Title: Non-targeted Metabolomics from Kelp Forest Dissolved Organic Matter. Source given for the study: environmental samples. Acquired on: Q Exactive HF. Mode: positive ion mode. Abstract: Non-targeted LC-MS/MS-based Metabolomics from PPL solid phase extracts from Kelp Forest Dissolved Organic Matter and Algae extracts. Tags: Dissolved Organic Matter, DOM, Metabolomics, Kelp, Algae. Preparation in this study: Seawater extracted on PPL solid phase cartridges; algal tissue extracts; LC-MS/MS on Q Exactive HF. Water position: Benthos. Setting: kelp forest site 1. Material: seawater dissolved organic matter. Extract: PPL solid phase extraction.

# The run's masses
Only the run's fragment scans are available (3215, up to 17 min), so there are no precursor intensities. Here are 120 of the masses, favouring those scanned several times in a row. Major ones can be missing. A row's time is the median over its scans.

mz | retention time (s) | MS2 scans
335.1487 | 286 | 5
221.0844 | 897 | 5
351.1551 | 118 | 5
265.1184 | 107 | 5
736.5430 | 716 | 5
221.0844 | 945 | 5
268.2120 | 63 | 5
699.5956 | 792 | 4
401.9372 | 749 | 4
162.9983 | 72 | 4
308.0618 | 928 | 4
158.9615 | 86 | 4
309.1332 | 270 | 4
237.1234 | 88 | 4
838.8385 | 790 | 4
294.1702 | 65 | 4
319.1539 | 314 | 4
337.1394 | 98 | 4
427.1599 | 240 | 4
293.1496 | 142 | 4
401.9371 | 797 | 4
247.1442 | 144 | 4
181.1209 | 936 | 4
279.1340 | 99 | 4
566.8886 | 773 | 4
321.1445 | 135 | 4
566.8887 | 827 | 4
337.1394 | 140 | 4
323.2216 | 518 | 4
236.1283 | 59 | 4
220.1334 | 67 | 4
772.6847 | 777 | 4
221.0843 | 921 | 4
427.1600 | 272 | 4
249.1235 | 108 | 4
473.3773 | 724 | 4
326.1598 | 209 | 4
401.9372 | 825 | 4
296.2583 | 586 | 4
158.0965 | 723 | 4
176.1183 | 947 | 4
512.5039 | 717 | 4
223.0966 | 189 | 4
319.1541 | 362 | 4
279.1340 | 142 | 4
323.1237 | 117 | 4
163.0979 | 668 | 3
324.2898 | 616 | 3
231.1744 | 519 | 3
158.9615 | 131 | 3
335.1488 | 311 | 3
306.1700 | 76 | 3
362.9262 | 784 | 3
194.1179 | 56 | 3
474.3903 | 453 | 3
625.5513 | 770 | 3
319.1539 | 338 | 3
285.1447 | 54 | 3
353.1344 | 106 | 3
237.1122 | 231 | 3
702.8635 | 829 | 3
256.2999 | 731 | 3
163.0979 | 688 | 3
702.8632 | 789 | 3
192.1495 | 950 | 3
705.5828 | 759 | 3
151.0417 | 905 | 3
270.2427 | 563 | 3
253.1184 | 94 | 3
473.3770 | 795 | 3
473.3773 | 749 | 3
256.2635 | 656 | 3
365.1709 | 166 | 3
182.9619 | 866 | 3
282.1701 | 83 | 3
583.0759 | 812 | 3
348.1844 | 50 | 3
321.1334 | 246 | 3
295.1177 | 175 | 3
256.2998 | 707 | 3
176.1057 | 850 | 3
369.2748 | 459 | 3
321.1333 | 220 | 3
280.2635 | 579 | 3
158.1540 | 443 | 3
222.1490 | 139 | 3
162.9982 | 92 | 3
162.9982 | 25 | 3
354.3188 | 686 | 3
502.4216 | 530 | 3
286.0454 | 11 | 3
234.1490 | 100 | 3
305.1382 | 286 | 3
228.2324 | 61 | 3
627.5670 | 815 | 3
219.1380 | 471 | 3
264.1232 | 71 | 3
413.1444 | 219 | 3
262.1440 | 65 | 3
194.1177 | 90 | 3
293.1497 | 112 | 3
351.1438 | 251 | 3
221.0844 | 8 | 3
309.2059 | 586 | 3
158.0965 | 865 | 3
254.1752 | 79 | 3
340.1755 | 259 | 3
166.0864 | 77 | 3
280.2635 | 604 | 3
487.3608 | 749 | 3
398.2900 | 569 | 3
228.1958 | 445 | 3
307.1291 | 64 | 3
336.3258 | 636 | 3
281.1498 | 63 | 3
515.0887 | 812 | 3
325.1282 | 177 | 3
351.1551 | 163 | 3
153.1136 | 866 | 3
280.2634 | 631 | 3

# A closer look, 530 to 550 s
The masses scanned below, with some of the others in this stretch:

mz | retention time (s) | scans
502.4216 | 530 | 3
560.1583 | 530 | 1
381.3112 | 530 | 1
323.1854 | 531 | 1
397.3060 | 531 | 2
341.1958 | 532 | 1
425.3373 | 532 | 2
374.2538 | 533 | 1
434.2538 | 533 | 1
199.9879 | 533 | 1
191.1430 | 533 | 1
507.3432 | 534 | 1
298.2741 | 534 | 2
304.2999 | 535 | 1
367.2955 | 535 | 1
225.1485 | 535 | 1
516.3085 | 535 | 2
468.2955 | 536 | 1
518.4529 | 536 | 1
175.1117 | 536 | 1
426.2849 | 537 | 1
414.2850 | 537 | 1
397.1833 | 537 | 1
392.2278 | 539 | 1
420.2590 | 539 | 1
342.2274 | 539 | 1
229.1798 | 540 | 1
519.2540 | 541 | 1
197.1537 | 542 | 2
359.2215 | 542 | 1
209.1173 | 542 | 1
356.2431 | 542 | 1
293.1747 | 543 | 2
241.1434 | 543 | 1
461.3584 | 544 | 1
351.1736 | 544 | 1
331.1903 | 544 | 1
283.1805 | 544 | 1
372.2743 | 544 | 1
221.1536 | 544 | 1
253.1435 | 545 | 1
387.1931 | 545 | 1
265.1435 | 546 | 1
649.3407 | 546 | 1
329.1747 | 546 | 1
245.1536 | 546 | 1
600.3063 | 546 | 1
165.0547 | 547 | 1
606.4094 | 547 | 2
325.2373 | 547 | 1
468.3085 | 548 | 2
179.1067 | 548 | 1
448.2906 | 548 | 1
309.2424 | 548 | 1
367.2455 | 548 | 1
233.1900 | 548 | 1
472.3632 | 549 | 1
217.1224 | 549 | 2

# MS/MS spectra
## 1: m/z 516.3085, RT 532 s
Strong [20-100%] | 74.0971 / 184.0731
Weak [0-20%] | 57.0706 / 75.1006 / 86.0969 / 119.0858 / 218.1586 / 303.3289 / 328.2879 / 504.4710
Tentatively the lipid LPC 18:4 (C26H46NO7P, [M+H]+).
Fragment ions: 184.0731 = C5H15NO4P+; 86.0969 = C5H12N+; 74.0971 = C4H12N+; 57.0706 = C4H9+

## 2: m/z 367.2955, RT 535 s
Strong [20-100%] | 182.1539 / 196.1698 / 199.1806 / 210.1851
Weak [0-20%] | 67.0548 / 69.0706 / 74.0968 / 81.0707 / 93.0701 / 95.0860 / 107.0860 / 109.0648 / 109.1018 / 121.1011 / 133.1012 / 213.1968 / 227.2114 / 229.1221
Fragments with one fitting formula: 133.1012 C10H13+, 121.1011 C9H13+, 109.1018 C8H13+, 109.0648 C7H9O+, 107.0860 C8H11+, 95.0860 C7H11+, 93.0701 C7H9+, 74.0968 C4H12N+, 67.0548 C5H7+. Formula: undetermined. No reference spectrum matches.

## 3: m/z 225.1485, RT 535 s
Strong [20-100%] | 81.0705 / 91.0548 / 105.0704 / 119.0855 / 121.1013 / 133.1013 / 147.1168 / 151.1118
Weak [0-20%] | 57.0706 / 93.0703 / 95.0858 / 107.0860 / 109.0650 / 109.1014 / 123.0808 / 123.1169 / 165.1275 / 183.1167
Likely formula C13H20O3 ([M+H]+, ion C13H21O3+).
Fragment ions: 165.1275 = C11H17O+; 151.1118 = C10H15O+; 147.1168 = C11H15+; 133.1013 = C10H13+; 123.1169 = C9H15+; 123.0808 = C8H11O+; 121.1013 = C9H13+; 119.0855 = C9H11+; 109.1014 = C8H13+; 109.0650 = C7H9O+; 107.0860 = C8H11+; 105.0704 = C8H9+; 95.0858 = C7H11+; 93.0703 = C7H9+; 91.0548 = C7H7+; 81.0705 = C6H9+; 57.0706 = C4H9+
Chance of each structure for C13H20O3 [M+H]+: Methyl jasmonate, CCC=CCC1C(=O)CCC1CC(=O)OC: 21%; none of these: 79%

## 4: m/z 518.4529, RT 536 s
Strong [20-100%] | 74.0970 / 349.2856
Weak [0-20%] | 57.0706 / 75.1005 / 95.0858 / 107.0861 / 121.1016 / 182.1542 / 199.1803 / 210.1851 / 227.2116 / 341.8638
Fragments with one fitting formula: 95.0858 C7H11+, 74.0970 C4H12N+. Formula: undetermined. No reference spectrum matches.

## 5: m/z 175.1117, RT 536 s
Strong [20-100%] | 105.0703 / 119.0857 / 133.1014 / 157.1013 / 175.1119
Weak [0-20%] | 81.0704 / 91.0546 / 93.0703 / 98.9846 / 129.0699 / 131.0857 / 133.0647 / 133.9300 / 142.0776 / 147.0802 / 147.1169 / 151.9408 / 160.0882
The ion is C12H15O+.
Fragment ions: 175.1119 = precursor; 160.0882 = C11H12O+•; 157.1013 = C12H13+; 147.1169 = C11H15+; 147.0802 = C10H11O+; 142.0776 = C11H10+•; 133.1014 = C10H13+; 133.0647 = C9H9O+; 131.0857 = C10H11+; 129.0699 = C10H9+; 119.0857 = C9H11+; 105.0703 = C8H9+; 93.0703 = C7H9+; 91.0546 = C7H7+; 81.0704 = C6H9+

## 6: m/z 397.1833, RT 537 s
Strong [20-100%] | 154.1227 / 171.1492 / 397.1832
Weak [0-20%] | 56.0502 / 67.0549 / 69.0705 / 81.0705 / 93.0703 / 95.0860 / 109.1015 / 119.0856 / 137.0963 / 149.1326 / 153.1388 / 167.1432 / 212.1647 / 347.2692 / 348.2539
The ion is C18H30NaO8+. This ion alone may not settle the call. Some main peaks are unassigned, so the spectrum may be mixed.

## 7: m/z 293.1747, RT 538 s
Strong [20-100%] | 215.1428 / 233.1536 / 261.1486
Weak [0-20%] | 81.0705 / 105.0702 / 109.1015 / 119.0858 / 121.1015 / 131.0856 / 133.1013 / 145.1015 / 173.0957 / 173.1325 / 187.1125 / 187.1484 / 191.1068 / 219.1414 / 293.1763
The ion is C17H25O4+.
Fragment ions: 293.1763 = precursor; 261.1486 = C16H21O3+; 233.1536 = C15H21O2+; 215.1428 = C15H19O+; 191.1068 = C12H15O2+; 187.1484 = C14H19+; 187.1125 = C13H15O+; 173.1325 = C13H17+; 173.0957 = C12H13O+; 145.1015 = C11H13+; 133.1013 = C10H13+; 131.0856 = C10H11+; 121.1015 = C9H13+; 119.0858 = C9H11+; 109.1015 = C8H13+; 105.0702 = C8H9+; 81.0705 = C6H9+

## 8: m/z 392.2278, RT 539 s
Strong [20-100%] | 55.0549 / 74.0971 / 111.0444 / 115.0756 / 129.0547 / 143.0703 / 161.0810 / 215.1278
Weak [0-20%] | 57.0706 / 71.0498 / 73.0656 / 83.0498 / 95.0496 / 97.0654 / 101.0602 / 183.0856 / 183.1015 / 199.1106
The ion is C18H34NO8+.
Fragment ions: 215.1278 = C11H19O4+; 183.1015 = C10H15O3+; 161.0810 = C7H13O4+; 143.0703 = C7H11O3+; 129.0547 = C6H9O3+; 115.0756 = C6H11O2+; 111.0444 = C6H7O2+; 97.0654 = C6H9O+; 83.0498 = C5H7O+; 73.0656 = C4H9O+; 57.0706 = C4H9+; 55.0549 = C4H7+

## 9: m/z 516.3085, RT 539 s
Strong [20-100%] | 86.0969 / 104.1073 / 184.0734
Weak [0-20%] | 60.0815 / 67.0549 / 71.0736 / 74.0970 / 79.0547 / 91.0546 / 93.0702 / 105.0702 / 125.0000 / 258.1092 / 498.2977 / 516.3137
Level 3: LPC 18:4 | C26H46NO7P | [M+H]+. Double-bond position and branching are not determined.
Fragment ions: 516.3137 = precursor; 184.0734 = C5H15NO4P+; 125.0000 = C2H6O4P+; 104.1073 = C5H14NO+; 86.0969 = C5H12N+; 74.0970 = C4H12N+; 60.0815 = C3H10N+

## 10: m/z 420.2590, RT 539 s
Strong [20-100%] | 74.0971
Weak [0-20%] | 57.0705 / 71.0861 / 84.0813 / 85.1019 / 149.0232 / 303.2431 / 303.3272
Formula candidates: C20H38NO8+ 0.65. If C20H38NO8+: fragment formulas: 149.0232 C8H5O3+, 85.1019 C6H13+, 71.0861 C5H11+, 57.0705 C4H9+. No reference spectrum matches.

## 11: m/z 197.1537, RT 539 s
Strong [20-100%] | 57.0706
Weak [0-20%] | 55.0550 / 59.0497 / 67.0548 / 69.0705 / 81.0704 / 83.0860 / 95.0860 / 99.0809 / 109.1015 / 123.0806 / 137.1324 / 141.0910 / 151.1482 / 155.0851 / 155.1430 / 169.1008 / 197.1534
Likely formula C12H20O2 ([M+H]+, ion C12H21O2+).
Fragment ions: 197.1534 = precursor; 155.1430 = C10H19O+; 151.1482 = C11H19+; 141.0910 = C8H13O2+; 137.1324 = C10H17+; 123.0806 = C8H11O+; 95.0860 = C7H11+; 83.0860 = C6H11+; 81.0704 = C6H9+; 69.0705 = C5H9+; 57.0706 = C4H9+

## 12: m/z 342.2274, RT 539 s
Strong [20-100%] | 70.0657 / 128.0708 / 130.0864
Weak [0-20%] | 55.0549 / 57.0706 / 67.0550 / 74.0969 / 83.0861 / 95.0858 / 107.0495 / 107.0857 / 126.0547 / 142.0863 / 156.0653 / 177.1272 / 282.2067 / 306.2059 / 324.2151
Likely formula C18H31NO5 ([M+H]+, ion C18H32NO5+). Class: Carboxylic acids and derivatives.
Fragment ions: 282.2067 = C16H28NO3+; 177.1272 = C12H17O+; 156.0653 = C7H10NO3+; 142.0863 = C7H12NO2+; 130.0864 = C6H12NO2+; 128.0708 = C6H10NO2+; 126.0547 = C6H8NO2+; 107.0857 = C8H11+; 107.0495 = C7H7O+; 95.0858 = C7H11+; 83.0861 = C6H11+; 74.0969 = C4H12N+; 70.0657 = C4H8N+; 67.0550 = C5H7+; 57.0706 = C4H9+; 55.0549 = C4H7+

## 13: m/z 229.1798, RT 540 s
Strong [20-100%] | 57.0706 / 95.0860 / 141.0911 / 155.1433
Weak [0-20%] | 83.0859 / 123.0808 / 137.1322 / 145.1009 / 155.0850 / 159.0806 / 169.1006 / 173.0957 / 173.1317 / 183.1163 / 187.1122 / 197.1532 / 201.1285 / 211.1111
The ion is C13H25O3+.
Fragment ions: 197.1532 = C12H21O2+; 155.1433 = C10H19O+; 145.1009 = C11H13+; 141.0911 = C8H13O2+; 137.1322 = C10H17+; 123.0808 = C8H11O+; 95.0860 = C7H11+; 83.0859 = C6H11+; 57.0706 = C4H9+

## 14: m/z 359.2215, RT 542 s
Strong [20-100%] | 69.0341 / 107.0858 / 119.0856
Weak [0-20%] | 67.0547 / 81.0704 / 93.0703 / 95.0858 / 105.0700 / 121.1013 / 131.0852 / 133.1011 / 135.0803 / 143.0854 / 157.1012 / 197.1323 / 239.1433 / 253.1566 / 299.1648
Likely formula C22H30O4 ([M+H]+, ion C22H31O4+).
Fragment ions: 299.1648 = C19H23O3+; 239.1433 = C17H19O+; 197.1323 = C15H17+; 157.1012 = C12H13+; 143.0854 = C11H11+; 135.0803 = C9H11O+; 133.1011 = C10H13+; 131.0852 = C10H11+; 121.1013 = C9H13+; 119.0856 = C9H11+; 107.0858 = C8H11+; 105.0700 = C8H9+; 95.0858 = C7H11+; 93.0703 = C7H9+; 81.0704 = C6H9+; 69.0341 = C4H5O+; 67.0547 = C5H7+
Chance of each structure for C22H30O4 [M+H]+: CC(=O)OC1CC2C(C=C(C)C(=O)C3CC(C)C(=O)C3C=C1C)C2(C)C: 6%; Indoxamycin E, CC(=CCO)C1OC2C(C)=CC(C)(C=CC(=O)O)C3C(C)=CC1(C)C23C: 4%; Indoxamycin F, C=C1C(O)C(C)(C=CC(=O)O)C2C(C)=CC3(C)C(C(C)=CC)OC1C23C: 3%; Indoxamycin C, CC=C(C)C1OC2C(CO)=CC(C)(C=CC(=O)O)C3C(C)=CC1(C)C23C: 3%; none of these: 84%

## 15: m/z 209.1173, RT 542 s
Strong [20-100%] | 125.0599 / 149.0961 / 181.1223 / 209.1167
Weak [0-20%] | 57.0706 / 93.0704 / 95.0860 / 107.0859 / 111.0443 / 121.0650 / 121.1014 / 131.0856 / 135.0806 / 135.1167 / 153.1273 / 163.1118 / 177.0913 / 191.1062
The ion is C12H17O3+.
Fragment ions: 209.1167 = precursor; 181.1223 = C11H17O2+; 177.0913 = C11H13O2+; 163.1118 = C11H15O+; 153.1273 = C10H17O+; 149.0961 = C10H13O+; 135.1167 = C10H15+; 135.0806 = C9H11O+; 131.0856 = C10H11+; 125.0599 = C7H9O2+; 121.1014 = C9H13+; 121.0650 = C8H9O+; 111.0443 = C6H7O2+; 107.0859 = C8H11+; 95.0860 = C7H11+; 93.0704 = C7H9+; 57.0706 = C4H9+

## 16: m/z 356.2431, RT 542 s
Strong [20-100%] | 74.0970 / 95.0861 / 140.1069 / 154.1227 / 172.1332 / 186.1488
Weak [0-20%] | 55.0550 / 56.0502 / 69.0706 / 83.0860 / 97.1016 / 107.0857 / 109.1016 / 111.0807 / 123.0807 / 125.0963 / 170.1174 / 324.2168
Likely formula C19H33NO5 ([M+H]+, ion C19H34NO5+).
Fragment ions: 186.1488 = C10H20NO2+; 172.1332 = C9H18NO2+; 170.1174 = C9H16NO2+; 154.1227 = C9H16NO+; 140.1069 = C8H14NO+; 125.0963 = C8H13O+; 123.0807 = C8H11O+; 111.0807 = C7H11O+; 109.1016 = C8H13+; 107.0857 = C8H11+; 97.1016 = C7H13+; 95.0861 = C7H11+; 83.0860 = C6H11+; 74.0970 = C4H12N+; 69.0706 = C5H9+; 56.0502 = C3H6N+; 55.0550 = C4H7+

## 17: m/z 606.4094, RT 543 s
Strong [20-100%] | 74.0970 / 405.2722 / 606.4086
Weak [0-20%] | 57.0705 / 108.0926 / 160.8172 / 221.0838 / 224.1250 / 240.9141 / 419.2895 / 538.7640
Fragments with one fitting formula: 74.0970 C4H12N+, 57.0705 C4H9+. Formula: undetermined. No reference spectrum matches.

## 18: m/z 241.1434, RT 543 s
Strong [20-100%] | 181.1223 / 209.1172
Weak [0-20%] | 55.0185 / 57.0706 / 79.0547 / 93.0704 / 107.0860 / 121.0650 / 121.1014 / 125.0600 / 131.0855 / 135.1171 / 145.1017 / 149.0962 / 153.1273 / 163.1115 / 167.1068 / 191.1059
Likely formula C13H20O4 ([M+H]+, ion C13H21O4+).
Fragment ions: 209.1172 = C12H17O3+; 181.1223 = C11H17O2+; 163.1115 = C11H15O+; 153.1273 = C10H17O+; 149.0962 = C10H13O+; 131.0855 = C10H11+; 125.0600 = C7H9O2+; 121.1014 = C9H13+; 121.0650 = C8H9O+; 107.0860 = C8H11+; 93.0704 = C7H9+

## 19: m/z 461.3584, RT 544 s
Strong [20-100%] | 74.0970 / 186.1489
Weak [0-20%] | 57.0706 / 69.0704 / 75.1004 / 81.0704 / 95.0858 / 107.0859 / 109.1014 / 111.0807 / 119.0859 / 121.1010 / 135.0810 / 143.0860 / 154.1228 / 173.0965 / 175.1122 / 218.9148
Ion formula probably C24H49N2O6+.
Fragment ions: 186.1489 = C10H20NO2+; 175.1122 = C12H15O+; 173.0965 = C12H13O+; 154.1228 = C9H16NO+; 143.0860 = C11H11+; 135.0810 = C9H11O+; 121.1010 = C9H13+; 119.0859 = C9H11+; 111.0807 = C7H11O+; 109.1014 = C8H13+; 107.0859 = C8H11+; 95.0858 = C7H11+; 81.0704 = C6H9+; 74.0970 = C4H12N+; 69.0704 = C5H9+; 57.0706 = C4H9+

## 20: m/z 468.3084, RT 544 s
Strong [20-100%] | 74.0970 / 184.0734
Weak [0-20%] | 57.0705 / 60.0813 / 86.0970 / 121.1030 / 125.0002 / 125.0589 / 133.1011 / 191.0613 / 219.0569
The ion is C22H47NO7P+. Class: Glycerophospholipids.
Fragment ions: 184.0734 = C5H15NO4P+; 125.0002 = C2H6O4P+; 86.0970 = C5H12N+; 74.0970 = C4H12N+; 57.0705 = C4H9+

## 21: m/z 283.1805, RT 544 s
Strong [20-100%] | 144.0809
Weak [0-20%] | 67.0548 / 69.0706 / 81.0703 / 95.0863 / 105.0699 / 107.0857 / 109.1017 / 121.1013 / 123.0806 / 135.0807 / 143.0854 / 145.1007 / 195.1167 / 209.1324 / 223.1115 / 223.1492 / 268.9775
Likely formula C18H22N2O ([M+H]+, ion C18H23N2O+). Class: Indoles and derivatives.
Fragment ions: 223.1492 = C17H19+; 223.1115 = C16H15O+; 209.1324 = C16H17+; 195.1167 = C15H15+; 145.1007 = C11H13+; 144.0809 = C10H10N+; 143.0854 = C11H11+; 135.0807 = C9H11O+; 123.0806 = C8H11O+; 121.1013 = C9H13+; 109.1017 = C8H13+; 107.0857 = C8H11+; 105.0699 = C8H9+; 95.0863 = C7H11+; 81.0703 = C6H9+; 69.0706 = C5H9+; 67.0548 = C5H7+

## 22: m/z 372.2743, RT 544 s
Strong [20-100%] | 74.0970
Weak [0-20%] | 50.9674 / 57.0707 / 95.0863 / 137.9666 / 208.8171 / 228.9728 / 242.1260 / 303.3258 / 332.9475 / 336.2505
Fragments with one fitting formula: 74.0970 C4H12N+. Formula candidates: C20H38NO5+ 0.43. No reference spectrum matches.

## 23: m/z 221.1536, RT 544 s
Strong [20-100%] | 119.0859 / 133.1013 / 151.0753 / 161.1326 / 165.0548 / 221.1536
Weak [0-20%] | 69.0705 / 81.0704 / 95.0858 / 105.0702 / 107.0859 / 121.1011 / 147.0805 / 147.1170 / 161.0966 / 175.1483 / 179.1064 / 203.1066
The ion is C14H21O2+.
Fragment ions: 221.1536 = precursor; 179.1064 = C11H15O2+; 175.1483 = C13H19+; 161.1326 = C12H17+; 161.0966 = C11H13O+; 151.0753 = C9H11O2+; 147.1170 = C11H15+; 147.0805 = C10H11O+; 133.1013 = C10H13+; 121.1011 = C9H13+; 119.0859 = C9H11+; 107.0859 = C8H11+; 105.0702 = C8H9+; 95.0858 = C7H11+; 81.0704 = C6H9+; 69.0705 = C5H9+

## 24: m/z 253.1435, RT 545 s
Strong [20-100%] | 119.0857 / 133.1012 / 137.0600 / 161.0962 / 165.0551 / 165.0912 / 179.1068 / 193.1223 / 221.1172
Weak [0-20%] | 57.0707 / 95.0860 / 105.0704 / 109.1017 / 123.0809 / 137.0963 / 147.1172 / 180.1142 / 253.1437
The ion is C14H21O4+.
Fragment ions: 253.1437 = precursor; 221.1172 = C13H17O3+; 193.1223 = C12H17O2+; 180.1142 = C11H16O2+•; 179.1068 = C11H15O2+; 165.0912 = C10H13O2+; 165.0551 = C9H9O3+; 161.0962 = C11H13O+; 147.1172 = C11H15+; 137.0963 = C9H13O+; 137.0600 = C8H9O2+; 133.1012 = C10H13+; 123.0809 = C8H11O+; 119.0857 = C9H11+; 109.1017 = C8H13+; 105.0704 = C8H9+; 95.0860 = C7H11+; 57.0707 = C4H9+

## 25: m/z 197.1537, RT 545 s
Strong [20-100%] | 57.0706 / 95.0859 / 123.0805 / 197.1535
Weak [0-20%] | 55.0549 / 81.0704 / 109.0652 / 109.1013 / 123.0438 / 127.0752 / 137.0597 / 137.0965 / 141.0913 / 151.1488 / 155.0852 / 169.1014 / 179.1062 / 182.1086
Likely formula C12H20O2 ([M+H]+, ion C12H21O2+).
Fragment ions: 197.1535 = precursor; 151.1488 = C11H19+; 141.0913 = C8H13O2+; 137.0965 = C9H13O+; 127.0752 = C7H11O2+; 123.0805 = C8H11O+; 109.1013 = C8H13+; 109.0652 = C7H9O+; 95.0859 = C7H11+; 81.0704 = C6H9+; 57.0706 = C4H9+; 55.0549 = C4H7+

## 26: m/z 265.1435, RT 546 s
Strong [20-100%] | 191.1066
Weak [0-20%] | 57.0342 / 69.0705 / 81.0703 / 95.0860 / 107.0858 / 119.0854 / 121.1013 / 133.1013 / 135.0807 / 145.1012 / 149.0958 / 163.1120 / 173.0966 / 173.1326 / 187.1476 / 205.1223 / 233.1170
The ion is C15H21O4+.
Fragment ions: 233.1170 = C14H17O3+; 205.1223 = C13H17O2+; 191.1066 = C12H15O2+; 173.1326 = C13H17+; 173.0966 = C12H13O+; 163.1120 = C11H15O+; 149.0958 = C10H13O+; 145.1012 = C11H13+; 135.0807 = C9H11O+; 133.1013 = C10H13+; 121.1013 = C9H13+; 119.0854 = C9H11+; 107.0858 = C8H11+; 95.0860 = C7H11+; 81.0703 = C6H9+; 69.0705 = C5H9+; 57.0342 = C3H5O+

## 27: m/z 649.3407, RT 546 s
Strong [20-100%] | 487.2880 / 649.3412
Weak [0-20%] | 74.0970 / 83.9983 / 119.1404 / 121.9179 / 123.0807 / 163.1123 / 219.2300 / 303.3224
Precursor loses C6H10O5 to 487.2880. Fragments with one fitting formula: 163.1123 C11H15O+, 123.0807 C8H11O+, 74.0970 C4H12N+. Formula: undetermined. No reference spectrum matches.

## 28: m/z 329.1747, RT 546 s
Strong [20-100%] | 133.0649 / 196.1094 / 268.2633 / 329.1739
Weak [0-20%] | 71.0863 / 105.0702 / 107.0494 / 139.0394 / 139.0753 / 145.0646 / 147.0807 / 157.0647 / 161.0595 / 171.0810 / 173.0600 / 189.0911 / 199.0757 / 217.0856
Likely formula C20H24O4 ([M+H]+, ion C20H25O4+).
Fragment ions: 329.1739 = precursor; 217.0856 = C13H13O3+; 199.0757 = C13H11O2+; 196.1094 = C11H16O3+•; 189.0911 = C12H13O2+; 173.0600 = C11H9O2+; 171.0810 = C12H11O+; 161.0595 = C10H9O2+; 157.0647 = C11H9O+; 147.0807 = C10H11O+; 145.0646 = C10H9O+; 139.0753 = C8H11O2+; 139.0394 = C7H7O3+; 133.0649 = C9H9O+; 107.0494 = C7H7O+; 105.0702 = C8H9+; 71.0863 = C5H11+

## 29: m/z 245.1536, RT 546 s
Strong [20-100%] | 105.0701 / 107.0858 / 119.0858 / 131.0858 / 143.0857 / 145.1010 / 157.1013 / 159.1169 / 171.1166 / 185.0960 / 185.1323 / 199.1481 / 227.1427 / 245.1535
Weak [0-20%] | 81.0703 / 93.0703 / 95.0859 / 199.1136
The ion is C16H21O2+.
Fragment ions: 245.1535 = precursor; 199.1481 = C15H19+; 185.1323 = C14H17+; 185.0960 = C13H13O+; 171.1166 = C13H15+; 159.1169 = C12H15+; 157.1013 = C12H13+; 145.1010 = C11H13+; 143.0857 = C11H11+; 131.0858 = C10H11+; 119.0858 = C9H11+; 107.0858 = C8H11+; 105.0701 = C8H9+; 95.0859 = C7H11+; 93.0703 = C7H9+; 81.0703 = C6H9+

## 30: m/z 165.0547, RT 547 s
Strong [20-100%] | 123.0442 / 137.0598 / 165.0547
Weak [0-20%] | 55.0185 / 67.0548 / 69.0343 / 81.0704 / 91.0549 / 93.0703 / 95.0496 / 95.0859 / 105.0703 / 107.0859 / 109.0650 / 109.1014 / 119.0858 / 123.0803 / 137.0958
The ion is C9H9O3+.
Fragment ions: 165.0547 = precursor; 137.0598 = C8H9O2+; 123.0442 = C7H7O2+; 109.0650 = C7H9O+; 95.0496 = C6H7O+; 55.0185 = C3H3O+

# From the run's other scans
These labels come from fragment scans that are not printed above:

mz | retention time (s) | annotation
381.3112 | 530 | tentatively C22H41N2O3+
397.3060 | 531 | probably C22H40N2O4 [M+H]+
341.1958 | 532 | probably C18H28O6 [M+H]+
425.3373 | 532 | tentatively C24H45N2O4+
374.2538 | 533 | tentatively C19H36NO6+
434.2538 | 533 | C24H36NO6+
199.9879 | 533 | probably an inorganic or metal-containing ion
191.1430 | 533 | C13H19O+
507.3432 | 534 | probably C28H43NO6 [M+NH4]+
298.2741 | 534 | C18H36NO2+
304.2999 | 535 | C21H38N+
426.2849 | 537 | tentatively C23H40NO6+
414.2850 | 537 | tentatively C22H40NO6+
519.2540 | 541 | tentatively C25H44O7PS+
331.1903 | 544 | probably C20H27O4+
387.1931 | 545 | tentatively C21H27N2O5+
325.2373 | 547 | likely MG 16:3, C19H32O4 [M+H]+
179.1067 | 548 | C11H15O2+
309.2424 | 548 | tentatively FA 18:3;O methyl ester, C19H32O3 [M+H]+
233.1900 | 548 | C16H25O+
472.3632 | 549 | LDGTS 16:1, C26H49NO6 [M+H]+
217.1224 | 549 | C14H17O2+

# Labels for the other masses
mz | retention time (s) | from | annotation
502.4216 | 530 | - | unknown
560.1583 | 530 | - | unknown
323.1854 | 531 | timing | probably [M+H-H2O]+ of the molecule that gives 341.1958 (C18H28O6)
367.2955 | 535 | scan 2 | unknown
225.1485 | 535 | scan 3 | probably C13H20O3 [M+H]+
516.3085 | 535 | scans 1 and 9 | LPC 18:4, C26H46NO7P [M+H]+
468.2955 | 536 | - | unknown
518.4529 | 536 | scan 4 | unknown
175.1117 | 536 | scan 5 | C12H15O+
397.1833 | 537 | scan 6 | probably C18H30NaO8+ (the spectrum may be mixed)
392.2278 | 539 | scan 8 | C18H34NO8+
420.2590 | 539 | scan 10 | unknown
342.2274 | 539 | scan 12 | probably C18H31NO5 [M+H]+
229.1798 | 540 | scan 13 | C13H25O3+
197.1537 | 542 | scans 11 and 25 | probably C12H20O2 [M+H]+
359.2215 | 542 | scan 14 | probably C22H30O4 [M+H]+
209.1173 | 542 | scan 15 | C12H17O3+
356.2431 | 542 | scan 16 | probably C19H33NO5 [M+H]+
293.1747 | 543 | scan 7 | C17H25O4+
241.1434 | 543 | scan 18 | probably C13H20O4 [M+H]+
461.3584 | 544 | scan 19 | tentatively C24H49N2O6+
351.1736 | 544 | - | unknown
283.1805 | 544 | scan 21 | probably C18H22N2O [M+H]+
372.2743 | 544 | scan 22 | unknown
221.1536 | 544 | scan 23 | C14H21O2+
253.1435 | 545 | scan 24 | C14H21O4+
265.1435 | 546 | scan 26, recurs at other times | C15H21O4+ (perhaps background, or a peak's tail)
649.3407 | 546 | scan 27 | unknown
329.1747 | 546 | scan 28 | probably C20H24O4 [M+H]+
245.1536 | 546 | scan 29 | C16H21O2+
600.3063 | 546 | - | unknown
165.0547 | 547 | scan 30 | C9H9O3+
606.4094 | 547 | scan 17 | unknown
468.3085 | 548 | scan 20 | C22H47NO7P+
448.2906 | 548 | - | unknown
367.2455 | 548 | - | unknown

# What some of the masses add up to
- At 532 s, 2 masses probably come from one molecule, C18H28O6: 341.1958 [M+H]+ and 323.1854 [M+H-H2O]+.